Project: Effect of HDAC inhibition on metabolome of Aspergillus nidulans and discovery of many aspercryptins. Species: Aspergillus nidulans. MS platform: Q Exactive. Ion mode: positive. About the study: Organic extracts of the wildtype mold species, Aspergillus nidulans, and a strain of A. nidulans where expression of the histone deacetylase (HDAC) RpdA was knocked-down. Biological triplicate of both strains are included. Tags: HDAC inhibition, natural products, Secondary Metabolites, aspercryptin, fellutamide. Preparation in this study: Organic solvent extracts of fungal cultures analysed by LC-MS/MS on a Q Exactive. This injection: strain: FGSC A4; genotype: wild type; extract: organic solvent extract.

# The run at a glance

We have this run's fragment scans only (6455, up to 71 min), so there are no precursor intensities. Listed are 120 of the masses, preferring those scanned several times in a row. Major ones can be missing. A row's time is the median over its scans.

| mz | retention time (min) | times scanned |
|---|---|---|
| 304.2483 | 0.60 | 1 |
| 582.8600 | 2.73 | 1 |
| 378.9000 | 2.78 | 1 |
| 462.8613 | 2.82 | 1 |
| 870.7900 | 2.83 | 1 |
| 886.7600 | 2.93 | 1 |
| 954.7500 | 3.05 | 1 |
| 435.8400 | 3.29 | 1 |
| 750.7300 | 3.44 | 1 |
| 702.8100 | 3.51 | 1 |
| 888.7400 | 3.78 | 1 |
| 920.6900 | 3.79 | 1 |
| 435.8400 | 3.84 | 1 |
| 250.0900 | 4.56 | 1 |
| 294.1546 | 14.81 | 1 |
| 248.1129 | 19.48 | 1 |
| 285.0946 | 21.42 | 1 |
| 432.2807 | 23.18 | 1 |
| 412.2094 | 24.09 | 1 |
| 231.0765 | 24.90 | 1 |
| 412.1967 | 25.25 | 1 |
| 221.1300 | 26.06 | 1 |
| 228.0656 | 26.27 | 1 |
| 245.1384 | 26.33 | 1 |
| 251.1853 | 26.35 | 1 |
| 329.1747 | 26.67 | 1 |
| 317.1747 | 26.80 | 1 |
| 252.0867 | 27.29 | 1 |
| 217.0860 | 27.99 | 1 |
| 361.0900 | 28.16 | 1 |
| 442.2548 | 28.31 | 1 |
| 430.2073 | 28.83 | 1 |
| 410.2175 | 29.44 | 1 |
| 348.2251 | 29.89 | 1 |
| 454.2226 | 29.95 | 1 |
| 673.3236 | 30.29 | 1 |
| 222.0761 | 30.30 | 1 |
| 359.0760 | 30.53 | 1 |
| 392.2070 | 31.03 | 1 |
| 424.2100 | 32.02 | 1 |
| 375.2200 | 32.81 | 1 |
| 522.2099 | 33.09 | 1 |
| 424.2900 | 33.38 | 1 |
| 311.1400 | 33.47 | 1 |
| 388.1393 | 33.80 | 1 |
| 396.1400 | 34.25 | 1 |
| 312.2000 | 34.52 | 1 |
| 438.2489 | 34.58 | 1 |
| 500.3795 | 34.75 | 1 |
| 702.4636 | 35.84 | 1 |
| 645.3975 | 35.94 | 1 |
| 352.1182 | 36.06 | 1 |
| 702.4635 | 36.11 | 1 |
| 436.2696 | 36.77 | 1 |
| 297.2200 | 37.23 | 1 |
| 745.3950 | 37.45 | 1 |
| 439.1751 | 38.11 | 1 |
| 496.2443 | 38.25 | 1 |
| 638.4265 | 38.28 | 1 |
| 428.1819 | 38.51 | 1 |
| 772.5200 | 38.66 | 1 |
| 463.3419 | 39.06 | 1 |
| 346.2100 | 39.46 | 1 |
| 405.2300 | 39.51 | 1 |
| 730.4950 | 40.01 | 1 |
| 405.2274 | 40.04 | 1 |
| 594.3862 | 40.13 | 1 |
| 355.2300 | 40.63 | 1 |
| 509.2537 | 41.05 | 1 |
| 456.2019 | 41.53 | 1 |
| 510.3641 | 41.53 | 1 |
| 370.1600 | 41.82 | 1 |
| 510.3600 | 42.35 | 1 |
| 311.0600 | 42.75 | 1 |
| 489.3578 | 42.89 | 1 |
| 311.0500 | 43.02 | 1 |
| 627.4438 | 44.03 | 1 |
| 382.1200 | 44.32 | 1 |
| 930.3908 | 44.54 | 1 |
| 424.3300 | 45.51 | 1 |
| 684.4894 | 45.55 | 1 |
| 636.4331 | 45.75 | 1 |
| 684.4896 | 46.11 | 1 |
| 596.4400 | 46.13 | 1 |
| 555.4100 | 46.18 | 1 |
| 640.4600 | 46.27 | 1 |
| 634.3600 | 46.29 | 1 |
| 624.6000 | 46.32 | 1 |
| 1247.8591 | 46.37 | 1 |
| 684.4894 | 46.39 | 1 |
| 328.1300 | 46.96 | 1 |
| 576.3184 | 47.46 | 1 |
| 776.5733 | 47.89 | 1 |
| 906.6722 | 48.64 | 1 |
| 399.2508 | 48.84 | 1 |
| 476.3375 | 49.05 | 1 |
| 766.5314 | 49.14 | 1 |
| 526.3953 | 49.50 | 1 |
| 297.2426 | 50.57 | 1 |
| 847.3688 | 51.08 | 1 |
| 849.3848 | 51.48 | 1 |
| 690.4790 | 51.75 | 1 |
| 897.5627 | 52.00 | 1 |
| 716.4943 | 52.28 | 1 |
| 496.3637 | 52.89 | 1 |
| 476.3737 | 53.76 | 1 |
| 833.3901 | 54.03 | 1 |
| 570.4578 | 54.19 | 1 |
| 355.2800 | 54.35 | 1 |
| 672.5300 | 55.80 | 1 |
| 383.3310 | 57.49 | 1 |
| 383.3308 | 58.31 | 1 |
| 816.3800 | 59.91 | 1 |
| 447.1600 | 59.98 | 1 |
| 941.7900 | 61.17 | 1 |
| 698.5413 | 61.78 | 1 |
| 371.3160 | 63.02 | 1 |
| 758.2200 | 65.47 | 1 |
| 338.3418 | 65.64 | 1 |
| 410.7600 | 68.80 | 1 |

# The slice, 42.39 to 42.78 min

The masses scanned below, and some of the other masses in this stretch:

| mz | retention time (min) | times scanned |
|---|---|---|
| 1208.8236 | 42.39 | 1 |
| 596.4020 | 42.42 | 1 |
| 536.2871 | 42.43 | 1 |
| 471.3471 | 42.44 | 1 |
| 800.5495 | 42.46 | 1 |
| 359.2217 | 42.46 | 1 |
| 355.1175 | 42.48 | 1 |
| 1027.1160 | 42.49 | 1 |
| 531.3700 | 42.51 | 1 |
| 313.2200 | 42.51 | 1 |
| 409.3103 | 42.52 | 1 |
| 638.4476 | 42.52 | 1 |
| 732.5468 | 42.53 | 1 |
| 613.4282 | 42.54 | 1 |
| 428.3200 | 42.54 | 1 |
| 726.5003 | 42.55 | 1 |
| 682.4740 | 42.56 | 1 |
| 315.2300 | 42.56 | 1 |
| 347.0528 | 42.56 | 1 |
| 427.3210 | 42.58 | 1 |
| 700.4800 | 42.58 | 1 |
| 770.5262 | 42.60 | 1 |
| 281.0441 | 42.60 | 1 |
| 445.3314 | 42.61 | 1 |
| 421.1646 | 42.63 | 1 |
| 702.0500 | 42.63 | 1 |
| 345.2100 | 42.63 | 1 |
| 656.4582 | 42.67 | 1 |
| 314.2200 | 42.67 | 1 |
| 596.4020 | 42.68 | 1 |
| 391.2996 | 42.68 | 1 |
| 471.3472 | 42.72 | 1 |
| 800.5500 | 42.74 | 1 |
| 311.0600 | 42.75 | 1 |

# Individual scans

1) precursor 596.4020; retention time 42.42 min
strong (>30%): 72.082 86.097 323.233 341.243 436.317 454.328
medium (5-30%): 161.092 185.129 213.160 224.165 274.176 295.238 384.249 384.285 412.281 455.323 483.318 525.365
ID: Ion C30H54N5O7+, likely [M+H]+ of C30H53N5O7; structure open. Confidence 1.00. Likely class: Peptidomimetics.
Peaks: 72.082 = C4H10N+; 86.097 = C5H12N+; 161.092 = C6H13N2O3+; 185.129 = C9H17N2O2+; 213.160 = C11H21N2O2+; 224.165 = C13H22NO2+; 274.176 = C12H24N3O4+; 295.238 = C17H31N2O2+; 323.233 = C18H31N2O3+; 341.243 = C18H33N2O4+; 384.249 = C19H34N3O5+; 384.285 = C20H38N3O4+; 412.281 = C21H38N3O5+ (loss of C9H16N2O2); 436.317 = C24H42N3O4+ (loss of C6H12N2O3); 454.328 = C24H44N3O5+ (loss of C6H10N2O2); 455.323 = C23H43N4O5+ (loss of C7H11NO2); 483.318 = C24H43N4O6+ (loss of C6H11NO); 525.365 = C27H49N4O6+ (loss of C3H5NO)

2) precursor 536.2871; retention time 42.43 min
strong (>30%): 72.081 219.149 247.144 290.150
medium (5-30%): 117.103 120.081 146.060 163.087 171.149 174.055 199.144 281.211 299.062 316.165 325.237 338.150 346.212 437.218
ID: Ion C29H38N5O5+, likely [M+H]+ of C29H37N5O5; structure open. Confidence 0.81.
Peaks: 72.081 = C4H10N+; 117.103 = C5H13N2O+; 120.081 = C8H10N+; 146.060 = C9H8NO+; 163.087 = C9H11N2O+; 171.149 = C9H19N2O+; 174.055 = C10H8NO2+; 199.144 = C10H19N2O2+; 219.149 = C13H19N2O+; 247.144 = C14H19N2O2+; 281.211 = C17H29O3+; 290.150 = C15H20N3O3+; 316.165 = C17H22N3O3+; 325.237 = C19H33O4+; 338.150 = C19H20N3O3+ (loss of C10H18N2O2); 346.212 = C19H28N3O3+ (loss of C10H10N2O2); 437.218 = C24H29N4O4+ (loss of C5H9NO)

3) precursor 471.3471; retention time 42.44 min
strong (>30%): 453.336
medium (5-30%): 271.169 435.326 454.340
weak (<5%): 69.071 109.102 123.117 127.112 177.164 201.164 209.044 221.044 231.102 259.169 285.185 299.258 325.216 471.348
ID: Ion formula C30H47O4+; adduct and structure open. Confidence 0.99.
Peaks: 201.164 = C15H21+; 231.102 = C14H15O3+; 271.169 = C18H23O2+; 285.185 = C19H25O2+ (loss of C11H22O2); 435.326 = C30H43O2+ (loss of 2 H2O); 453.336 = C30H45O3+ (loss of H2O); 471.348 = precursor

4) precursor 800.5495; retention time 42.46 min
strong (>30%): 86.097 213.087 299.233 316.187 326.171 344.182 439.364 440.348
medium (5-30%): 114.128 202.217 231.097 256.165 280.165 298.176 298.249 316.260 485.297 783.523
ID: Neutral losses: NH3 to 783.523. By mass alone: 114.128 C7H16N+, 86.097 C5H12N+. Often a marker: 86.097 (leucine or isoleucine immonium); isomers are possible.

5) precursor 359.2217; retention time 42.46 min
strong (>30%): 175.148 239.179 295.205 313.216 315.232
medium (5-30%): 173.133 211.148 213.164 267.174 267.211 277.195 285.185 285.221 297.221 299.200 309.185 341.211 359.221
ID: Ion formula C22H31O4+; adduct and structure open. Confidence 1.00.
Peaks: 173.133 = C13H17+ (loss of C9H14O4); 175.148 = C13H19+ (loss of C9H12O4); 211.148 = C16H19+ (loss of C6H12O4); 213.164 = C16H21+ (loss of C6H10O4); 239.179 = C18H23+ (loss of C4H8O4); 267.174 = C19H23O+ (loss of C3H8O3); 267.211 = C20H27+ (loss of C2H4O4); 277.195 = C21H25+; 285.185 = C19H25O2+ (loss of C3H6O2); 285.221 = C20H29O+ (loss of C2H2O3); 295.205 = C21H27O+ (loss of CH2O2 + H2O); 297.221 = C21H29O+ (loss of CH2O3); 299.200 = C20H27O2+ (loss of C2H4O2); 309.185 = C21H25O2+; 313.216 = C21H29O2+ (loss of CH2O2); 315.232 = C21H31O2+ (loss of CO2); 341.211 = C22H29O3+ (loss of H2O); 359.221 = precursor

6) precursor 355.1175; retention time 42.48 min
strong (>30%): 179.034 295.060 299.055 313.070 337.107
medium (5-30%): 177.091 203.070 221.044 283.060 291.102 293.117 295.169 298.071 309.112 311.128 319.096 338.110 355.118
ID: Ion C20H19O6+, likely [M+H]+ of C20H18O6; structure open. Confidence 0.81.
Peaks: 177.091 = C11H13O2+ (loss of C9H6O4); 179.034 = C9H7O4+ (loss of C11H12O2); 203.070 = C12H11O3+ (loss of C8H8O3); 221.044 = C11H9O5+ (loss of C9H10O); 283.060 = C16H11O5+ (loss of C4H8O); 291.102 = C19H15O3+ (loss of CH2O2 + H2O); 293.117 = C19H17O3+ (loss of CH2O3); 295.060 = C17H11O5+ (loss of C3H8O); 299.055 = C16H11O6+ (loss of C4H8); 309.112 = C19H17O4+ (loss of CH2O2); 311.128 = C19H19O4+ (loss of CO2); 313.070 = C17H13O6+ (loss of C3H6); 319.096 = C20H15O4+ (loss of 2 H2O); 337.107 = C20H17O5+ (loss of H2O); 355.118 = precursor

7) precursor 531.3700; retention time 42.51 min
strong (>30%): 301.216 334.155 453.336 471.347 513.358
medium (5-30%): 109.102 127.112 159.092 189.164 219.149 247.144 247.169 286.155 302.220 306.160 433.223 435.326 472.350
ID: Best ion formula, uncertain: C32H51O6+. Confidence 0.58.
Peaks: 109.102 = C8H13+; 127.112 = C8H15O+; 189.164 = C14H21+; 247.169 = C16H23O2+; 301.216 = C20H29O2+; 435.326 = C30H43O2+; 453.336 = C30H45O3+ (loss of C2H6O3); 471.347 = C30H47O4+ (loss of C2H4O2); 513.358 = C32H49O5+ (loss of H2O)

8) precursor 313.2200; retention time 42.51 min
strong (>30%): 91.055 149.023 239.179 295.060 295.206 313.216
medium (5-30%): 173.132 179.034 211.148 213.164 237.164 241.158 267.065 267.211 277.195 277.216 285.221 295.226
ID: By mass alone: 91.055 C7H7+. Often a marker: 91.055 (benzyl or tropylium); isomers are possible.

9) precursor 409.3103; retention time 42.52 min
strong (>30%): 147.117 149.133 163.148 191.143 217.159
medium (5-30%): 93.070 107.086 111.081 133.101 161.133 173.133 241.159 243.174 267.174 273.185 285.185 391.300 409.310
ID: Ion formula C28H41O2+; adduct and structure open. Confidence 0.99.
Peaks: 93.070 = C7H9+; 107.086 = C8H11+; 111.081 = C7H11O+; 133.101 = C10H13+; 147.117 = C11H15+; 149.133 = C11H17+; 161.133 = C12H17+; 163.148 = C12H19+; 173.133 = C13H17+; 191.143 = C13H19O+; 217.159 = C15H21O+ (loss of C13H20O); 241.159 = C17H21O+ (loss of C11H20O); 243.174 = C17H23O+ (loss of C11H18O); 267.174 = C19H23O+ (loss of C9H18O); 273.185 = C18H25O2+ (loss of C10H16); 285.185 = C19H25O2+ (loss of C9H16); 391.300 = C28H39O+ (loss of H2O); 409.310 = precursor

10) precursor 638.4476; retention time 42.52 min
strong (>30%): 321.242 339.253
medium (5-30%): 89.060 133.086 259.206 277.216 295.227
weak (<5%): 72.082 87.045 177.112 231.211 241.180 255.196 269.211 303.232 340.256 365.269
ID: Ion C32H64NO11+, likely [M+NH4]+ of C32H60O11; structure open. Confidence 0.93.
Peaks: 89.060 = C4H9O2+; 133.086 = C6H13O3+; 255.196 = C15H27O3+; 259.206 = C18H27O+; 269.211 = C16H29O3+; 277.216 = C18H29O2+; 295.227 = C18H31O3+; 321.242 = C20H33O3+; 339.253 = C20H35O4+

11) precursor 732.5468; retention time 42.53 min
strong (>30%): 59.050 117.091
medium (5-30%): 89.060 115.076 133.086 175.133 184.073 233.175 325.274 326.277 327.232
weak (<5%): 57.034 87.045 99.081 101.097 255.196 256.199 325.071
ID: [M+NH4]+ of C36H74O13: PPG (12), CC(O)COC(C)COC(C)COC(C)COC(C)COC(C)COC(C)COC(C)COC(C)COC(C)COC(C)COC(C)CO. Confidence 0.92. Likely class: Organooxygen compounds.
Candidates for C36H74O13 [M+NH4]+, with the chance of each: PPG (12), CC(O)COC(C)COC(C)COC(C)COC(C)COC(C)COC(C)COC(C)COC(C)COC(C)COC(C)COC(C)CO 92%; other 8%
Peaks: 57.034 = C3H5O+; 59.050 = C3H7O+; 89.060 = C4H9O2+ (*COC(C)CO); 99.081 = C6H11O+; 115.076 = C6H11O2+; 117.091 = C6H13O2+; 133.086 = C6H13O3+; 175.133 = C9H19O3+; 233.175 = C12H25O4+; 255.196 = C15H27O3+; 325.274 = C20H37O3+; 327.232 = C22H31O2+

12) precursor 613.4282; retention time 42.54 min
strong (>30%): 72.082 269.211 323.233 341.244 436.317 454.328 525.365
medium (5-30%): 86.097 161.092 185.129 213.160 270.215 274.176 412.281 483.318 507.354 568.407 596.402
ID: Ion C30H57N6O7+, likely [M+NH4]+ of C30H53N5O7; structure open. Confidence 1.00.
Candidates for C30H53N5O7 [M+NH4]+, with the chance of each: emericellamide D, CCCCCCC(C)C1CC(=O)NCC(=O)NC(C(C)C)C(=O)NC(CC(C)C)C(=O)NC(C)C(=O)NC(C)C(=O)O1 14%; CCCCCCCCC1CC(=O)NCC(=O)NC(C(C)C)C(=O)NC(CC(C)C)C(=O)NC(C)C(=O)NC(C)C(=O)O1 (in silico) 10%; emericellamide C, CCCCCCCC1OC(=O)C(C)NC(=O)C(C)NC(=O)C(CC(C)C)NC(=O)C(C(C)C)NC(=O)CNC(=O)C1C 5%; other 71%
Peaks: 72.082 = C4H10N+; 86.097 = C5H12N+; 161.092 = C6H13N2O3+; 185.129 = C9H17N2O2+; 213.160 = C11H21N2O2+; 269.211 = C16H29O3+; 274.176 = C12H24N3O4+; 323.233 = C18H31N2O3+; 341.244 = C18H33N2O4+; 412.281 = C21H38N3O5+; 436.317 = C24H42N3O4+ (loss of C6H15N3O3); 454.328 = C24H44N3O5+ (loss of C6H13N3O2); 483.318 = C24H43N4O6+ (loss of C6H14N2O); 507.354 = C27H47N4O5+ (loss of C3H10N2O2); 525.365 = C27H49N4O6+ (loss of C3H8N2O); 568.407 = C29H54N5O6+ (loss of CH3NO); 596.402 = C30H54N5O7+ (loss of NH3)

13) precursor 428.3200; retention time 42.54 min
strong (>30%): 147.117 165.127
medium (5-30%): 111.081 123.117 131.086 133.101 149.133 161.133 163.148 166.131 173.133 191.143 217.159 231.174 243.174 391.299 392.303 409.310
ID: Formula candidates: C24H46NO3S+ 0.81. If right, neutral C24H45NO3S, [M+H]+. Assuming C24H46NO3S+: assigned product ions: 231.174 C16H23O+, 217.159 C15H21O+, 191.143 C13H19O+, 173.133 C13H17+, 165.127 C11H17O+, 163.148 C12H19+, 161.133 C12H17+, 149.133 C11H17+, 147.117 C11H15+, 133.101 C10H13+, 131.086 C10H11+, 123.117 C9H15+, 111.081 C7H11O+.

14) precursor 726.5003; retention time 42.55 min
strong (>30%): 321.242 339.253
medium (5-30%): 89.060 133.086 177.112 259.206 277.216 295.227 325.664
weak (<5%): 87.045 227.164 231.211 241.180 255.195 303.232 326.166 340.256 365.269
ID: Ion C36H72NO13+, likely [M+NH4]+ of C36H68O13; structure open. Confidence 0.82.
Peaks: 89.060 = C4H9O2+; 133.086 = C6H13O3+; 177.112 = C8H17O4+; 241.180 = C14H25O3+; 255.195 = C15H27O3+; 259.206 = C18H27O+; 277.216 = C18H29O2+; 295.227 = C18H31O3+; 321.242 = C20H33O3+; 339.253 = C20H35O4+; 365.269 = C22H37O4+

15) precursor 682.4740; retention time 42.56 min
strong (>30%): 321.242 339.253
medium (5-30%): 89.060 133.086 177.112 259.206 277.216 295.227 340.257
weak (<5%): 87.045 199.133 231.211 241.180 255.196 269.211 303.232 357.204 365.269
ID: Ion C34H68NO12+, likely [M+NH4]+ of C34H64O12; structure open. Confidence 0.90.
Peaks: 89.060 = C4H9O2+; 133.086 = C6H13O3+; 177.112 = C8H17O4+; 241.180 = C14H25O3+; 259.206 = C18H27O+; 277.216 = C18H29O2+; 295.227 = C18H31O3+; 321.242 = C20H33O3+; 339.253 = C20H35O4+

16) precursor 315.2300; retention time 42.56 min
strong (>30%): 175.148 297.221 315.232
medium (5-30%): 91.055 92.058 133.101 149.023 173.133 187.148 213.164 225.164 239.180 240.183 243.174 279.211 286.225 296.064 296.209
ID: Best ion formula, uncertain: C21H31O2+. Confidence 0.80.
Peaks: 91.055 = C7H7+; 133.101 = C10H13+ (loss of C11H18O2); 173.133 = C13H17+ (loss of C8H14O2); 175.148 = C13H19+ (loss of C8H12O2); 187.148 = C14H19+ (loss of C7H12O2); 213.164 = C16H21+ (loss of C5H10O2); 225.164 = C17H21+ (loss of C4H10O2); 239.180 = C18H23+ (loss of C3H8O2); 243.174 = C17H23O+ (loss of C4H8O); 279.211 = C21H27+ (loss of 2 H2O); 297.221 = C21H29O+ (loss of H2O); 315.232 = precursor

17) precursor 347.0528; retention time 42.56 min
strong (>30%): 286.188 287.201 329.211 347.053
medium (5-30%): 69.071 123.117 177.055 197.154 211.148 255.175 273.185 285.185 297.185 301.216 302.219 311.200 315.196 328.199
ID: By mass alone: 123.117 C9H15+, 69.071 C5H9+.

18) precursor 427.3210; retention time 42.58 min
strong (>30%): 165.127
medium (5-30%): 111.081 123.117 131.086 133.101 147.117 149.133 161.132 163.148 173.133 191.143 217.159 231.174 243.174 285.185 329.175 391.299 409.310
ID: Ion formula C28H43O3+; adduct and structure open. Confidence 1.00.
Peaks: 111.081 = C7H11O+; 123.117 = C9H15+; 131.086 = C10H11+; 133.101 = C10H13+; 147.117 = C11H15+; 149.133 = C11H17+; 161.132 = C12H17+; 163.148 = C12H19+; 165.127 = C11H17O+; 173.133 = C13H17+; 191.143 = C13H19O+; 217.159 = C15H21O+; 231.174 = C16H23O+ (loss of C12H20O2); 243.174 = C17H23O+ (loss of C11H20O2); 285.185 = C19H25O2+ (loss of C9H18O); 391.299 = C28H39O+ (loss of 2 H2O); 409.310 = C28H41O2+ (loss of H2O)

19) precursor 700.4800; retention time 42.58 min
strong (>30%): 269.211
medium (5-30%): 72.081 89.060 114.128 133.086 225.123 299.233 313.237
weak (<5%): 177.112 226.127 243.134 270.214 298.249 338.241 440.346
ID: By mass alone: 114.128 C7H16N+, 89.060 C4H9O2+, 72.081 C4H10N+. Often a marker: 89.060 (polyethylene glycol unit); isomers are possible.

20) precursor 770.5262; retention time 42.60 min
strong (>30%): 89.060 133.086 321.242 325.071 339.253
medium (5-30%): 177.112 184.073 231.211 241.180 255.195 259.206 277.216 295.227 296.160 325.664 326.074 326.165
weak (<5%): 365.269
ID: Ion C38H76NO14+, likely [M+NH4]+ of C38H72O14; structure open. Confidence 0.76.
Peaks: 89.060 = C4H9O2+; 133.086 = C6H13O3+; 177.112 = C8H17O4+; 231.211 = C17H27+; 241.180 = C14H25O3+; 255.195 = C15H27O3+; 259.206 = C18H27O+; 277.216 = C18H29O2+; 295.227 = C18H31O3+; 321.242 = C20H33O3+; 339.253 = C20H35O4+; 365.269 = C22H37O4+

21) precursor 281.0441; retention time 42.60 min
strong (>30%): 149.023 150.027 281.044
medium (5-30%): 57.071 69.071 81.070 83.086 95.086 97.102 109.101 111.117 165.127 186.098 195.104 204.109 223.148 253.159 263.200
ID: By mass alone: 97.102 C7H13+, 95.086 C7H11+, 83.086 C6H11+, 81.070 C6H9+, 69.071 C5H9+, 57.071 C4H9+.

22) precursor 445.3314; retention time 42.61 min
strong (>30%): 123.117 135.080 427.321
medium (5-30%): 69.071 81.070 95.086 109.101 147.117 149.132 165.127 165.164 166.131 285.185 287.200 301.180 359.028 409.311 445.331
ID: Ion formula C28H45O4+; adduct and structure open. Confidence 1.00.
Peaks: 69.071 = C5H9+; 81.070 = C6H9+; 95.086 = C7H11+; 109.101 = C8H13+; 123.117 = C9H15+; 135.080 = C9H11O+; 147.117 = C11H15+; 149.132 = C11H17+; 165.127 = C11H17O+; 165.164 = C12H21+; 285.185 = C19H25O2+ (loss of C9H20O2); 287.200 = C19H27O2+ (loss of C9H18O2); 301.180 = C19H25O3+ (loss of C9H20O); 409.311 = C28H41O2+ (loss of 2 H2O); 427.321 = C28H43O3+ (loss of H2O); 445.331 = precursor

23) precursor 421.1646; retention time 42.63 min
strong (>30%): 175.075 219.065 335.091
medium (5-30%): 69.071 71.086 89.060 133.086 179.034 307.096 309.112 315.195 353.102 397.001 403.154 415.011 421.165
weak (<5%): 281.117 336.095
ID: Ion formula C25H25O6+; adduct and structure open. Confidence 0.99.
Peaks: 69.071 = C5H9+; 71.086 = C5H11+; 175.075 = C11H11O2+; 179.034 = C9H7O4+; 219.065 = C12H11O4+; 281.117 = C18H17O3+ (loss of C7H8O3); 307.096 = C19H15O4+ (loss of C6H10O2); 309.112 = C19H17O4+ (loss of C6H8O2); 335.091 = C20H15O5+ (loss of C5H10O); 353.102 = C20H17O6+ (loss of C5H8); 403.154 = C25H23O5+ (loss of H2O); 421.165 = precursor

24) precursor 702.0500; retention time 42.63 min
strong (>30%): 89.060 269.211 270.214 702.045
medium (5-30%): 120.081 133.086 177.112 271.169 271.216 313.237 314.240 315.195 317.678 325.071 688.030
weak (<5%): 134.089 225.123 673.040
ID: By mass alone: 120.081 C8H10N+, 89.060 C4H9O2+. Often a marker: 120.081 (phenylalanine immonium), 89.060 (polyethylene glycol unit); isomers are possible.

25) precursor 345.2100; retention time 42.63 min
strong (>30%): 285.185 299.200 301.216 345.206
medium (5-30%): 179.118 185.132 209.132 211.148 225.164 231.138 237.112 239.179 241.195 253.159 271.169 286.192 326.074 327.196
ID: No annotation.

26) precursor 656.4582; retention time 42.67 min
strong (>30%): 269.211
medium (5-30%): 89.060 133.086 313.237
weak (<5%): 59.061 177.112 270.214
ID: Ion C32H66NO12+, likely [M+NH4]+ of C32H62O12; structure open. Confidence 0.78.
Peaks: 89.060 = C4H9O2+; 133.086 = C6H13O3+; 269.211 = C16H29O3+; 313.237 = C18H33O4+

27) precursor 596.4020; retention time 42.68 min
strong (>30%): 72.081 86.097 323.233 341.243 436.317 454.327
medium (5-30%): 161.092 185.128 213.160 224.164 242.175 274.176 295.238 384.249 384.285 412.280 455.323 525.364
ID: Ion C30H54N5O7+, likely [M+H]+ of C30H53N5O7; structure open. Confidence 1.00. Likely class: Peptidomimetics.
Peaks: 72.081 = C4H10N+; 86.097 = C5H12N+; 161.092 = C6H13N2O3+; 185.128 = C9H17N2O2+; 213.160 = C11H21N2O2+; 224.164 = C13H22NO2+; 242.175 = C13H24NO3+; 274.176 = C12H24N3O4+; 295.238 = C17H31N2O2+; 323.233 = C18H31N2O3+; 384.249 = C19H34N3O5+; 384.285 = C20H38N3O4+; 412.280 = C21H38N3O5+ (loss of C9H16N2O2); 436.317 = C24H42N3O4+ (loss of C6H12N2O3); 454.327 = C24H44N3O5+ (loss of C6H10N2O2); 455.323 = C23H43N4O5+ (loss of C7H11NO2); 525.364 = C27H49N4O6+ (loss of C3H5NO)

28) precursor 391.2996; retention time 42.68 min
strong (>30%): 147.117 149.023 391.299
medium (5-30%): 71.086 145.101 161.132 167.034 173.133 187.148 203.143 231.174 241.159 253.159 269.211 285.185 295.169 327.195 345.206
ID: Best ion formula, uncertain: C28H39O+. Another ion of the same compound would help confirm this.

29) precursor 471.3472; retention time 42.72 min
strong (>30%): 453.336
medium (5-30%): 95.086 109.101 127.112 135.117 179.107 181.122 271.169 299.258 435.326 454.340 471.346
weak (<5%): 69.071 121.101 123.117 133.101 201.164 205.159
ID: Ion formula C30H47O4+; adduct and structure open. Confidence 1.00.
Peaks: 69.071 = C5H9+; 95.086 = C7H11+; 109.101 = C8H13+; 121.101 = C9H13+; 127.112 = C8H15O+; 133.101 = C10H13+; 135.117 = C10H15+; 179.107 = C11H15O2+; 181.122 = C11H17O2+; 201.164 = C15H21+; 205.159 = C14H21O+; 271.169 = C18H23O2+; 299.258 = C18H35O3+ (loss of C12H12O); 435.326 = C30H43O2+ (loss of 2 H2O); 453.336 = C30H45O3+ (loss of H2O); 471.346 = precursor

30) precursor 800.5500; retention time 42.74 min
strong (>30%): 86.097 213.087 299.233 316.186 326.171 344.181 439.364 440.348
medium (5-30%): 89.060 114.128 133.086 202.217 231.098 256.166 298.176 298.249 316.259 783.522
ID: By mass alone: 114.128 C7H16N+, 89.060 C4H9O2+, 86.097 C5H12N+.

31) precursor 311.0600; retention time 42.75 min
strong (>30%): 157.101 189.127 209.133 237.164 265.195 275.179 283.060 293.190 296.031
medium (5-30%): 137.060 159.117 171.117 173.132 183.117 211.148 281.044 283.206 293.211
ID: By mass alone: 171.117 C13H15+, 159.117 C12H15+, 157.101 C12H13+.

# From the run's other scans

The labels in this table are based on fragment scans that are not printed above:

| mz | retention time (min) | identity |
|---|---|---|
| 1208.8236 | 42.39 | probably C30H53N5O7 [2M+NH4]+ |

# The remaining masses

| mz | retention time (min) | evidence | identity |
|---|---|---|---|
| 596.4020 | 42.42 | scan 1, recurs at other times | probably C30H53N5O7 [M+H]+ (perhaps background, or a peak's tail) |
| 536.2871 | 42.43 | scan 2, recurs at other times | probably C29H37N5O5 [M+H]+ (perhaps background, or a peak's tail) |
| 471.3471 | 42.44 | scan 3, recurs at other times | C30H47O4+ (perhaps background, or a peak's tail) |
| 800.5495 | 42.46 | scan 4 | not assigned |
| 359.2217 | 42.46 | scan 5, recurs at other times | C22H31O4+ (perhaps background, or a peak's tail) |
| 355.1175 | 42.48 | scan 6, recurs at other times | probably C20H18O6 [M+H]+ (perhaps background, or a peak's tail) |
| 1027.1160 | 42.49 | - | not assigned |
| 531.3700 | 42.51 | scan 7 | tentatively C32H51O6+ |
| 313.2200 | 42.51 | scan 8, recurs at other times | not assigned (perhaps background, or a peak's tail) |
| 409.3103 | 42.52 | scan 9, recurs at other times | C28H41O2+ (perhaps background, or a peak's tail) |
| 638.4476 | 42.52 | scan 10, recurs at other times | probably C32H60O11 [M+NH4]+ (perhaps background, or a peak's tail) |
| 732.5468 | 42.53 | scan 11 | PPG (12), C36H74O13 [M+NH4]+, usually a lab contaminant |
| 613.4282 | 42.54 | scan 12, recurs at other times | probably C30H53N5O7 [M+NH4]+ (perhaps background, or a peak's tail) |
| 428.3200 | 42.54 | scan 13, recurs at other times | not assigned (perhaps background, or a peak's tail) |
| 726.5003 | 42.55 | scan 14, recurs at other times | probably C36H68O13 [M+NH4]+ (perhaps background, or a peak's tail) |
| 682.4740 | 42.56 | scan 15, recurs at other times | probably C34H64O12 [M+NH4]+ (perhaps background, or a peak's tail) |
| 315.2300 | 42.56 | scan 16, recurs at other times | tentatively C21H31O2+ (perhaps background, or a peak's tail) |
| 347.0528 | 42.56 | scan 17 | not assigned |
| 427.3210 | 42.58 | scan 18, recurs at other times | C28H43O3+ (perhaps background, or a peak's tail) |
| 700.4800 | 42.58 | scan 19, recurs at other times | not assigned (perhaps background, or a peak's tail) |
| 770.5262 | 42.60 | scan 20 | probably C38H72O14 [M+NH4]+ |
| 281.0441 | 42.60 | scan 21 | not assigned |
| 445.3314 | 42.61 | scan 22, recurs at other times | C28H45O4+ (perhaps background, or a peak's tail) |
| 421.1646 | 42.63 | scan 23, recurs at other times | C25H25O6+ (perhaps background, or a peak's tail) |
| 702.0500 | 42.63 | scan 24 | not assigned |
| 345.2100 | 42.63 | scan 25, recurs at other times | not assigned (perhaps background, or a peak's tail) |
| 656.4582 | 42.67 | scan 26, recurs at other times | probably C32H62O12 [M+NH4]+ (perhaps background, or a peak's tail) |
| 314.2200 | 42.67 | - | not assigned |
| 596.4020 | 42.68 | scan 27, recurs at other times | probably C30H53N5O7 [M+H]+ (perhaps background, or a peak's tail) |
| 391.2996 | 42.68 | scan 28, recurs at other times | tentatively C28H39O+ (perhaps background, or a peak's tail) |
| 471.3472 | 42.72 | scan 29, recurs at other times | C30H47O4+ (perhaps background, or a peak's tail) |
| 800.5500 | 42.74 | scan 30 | not assigned |
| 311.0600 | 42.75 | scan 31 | not assigned |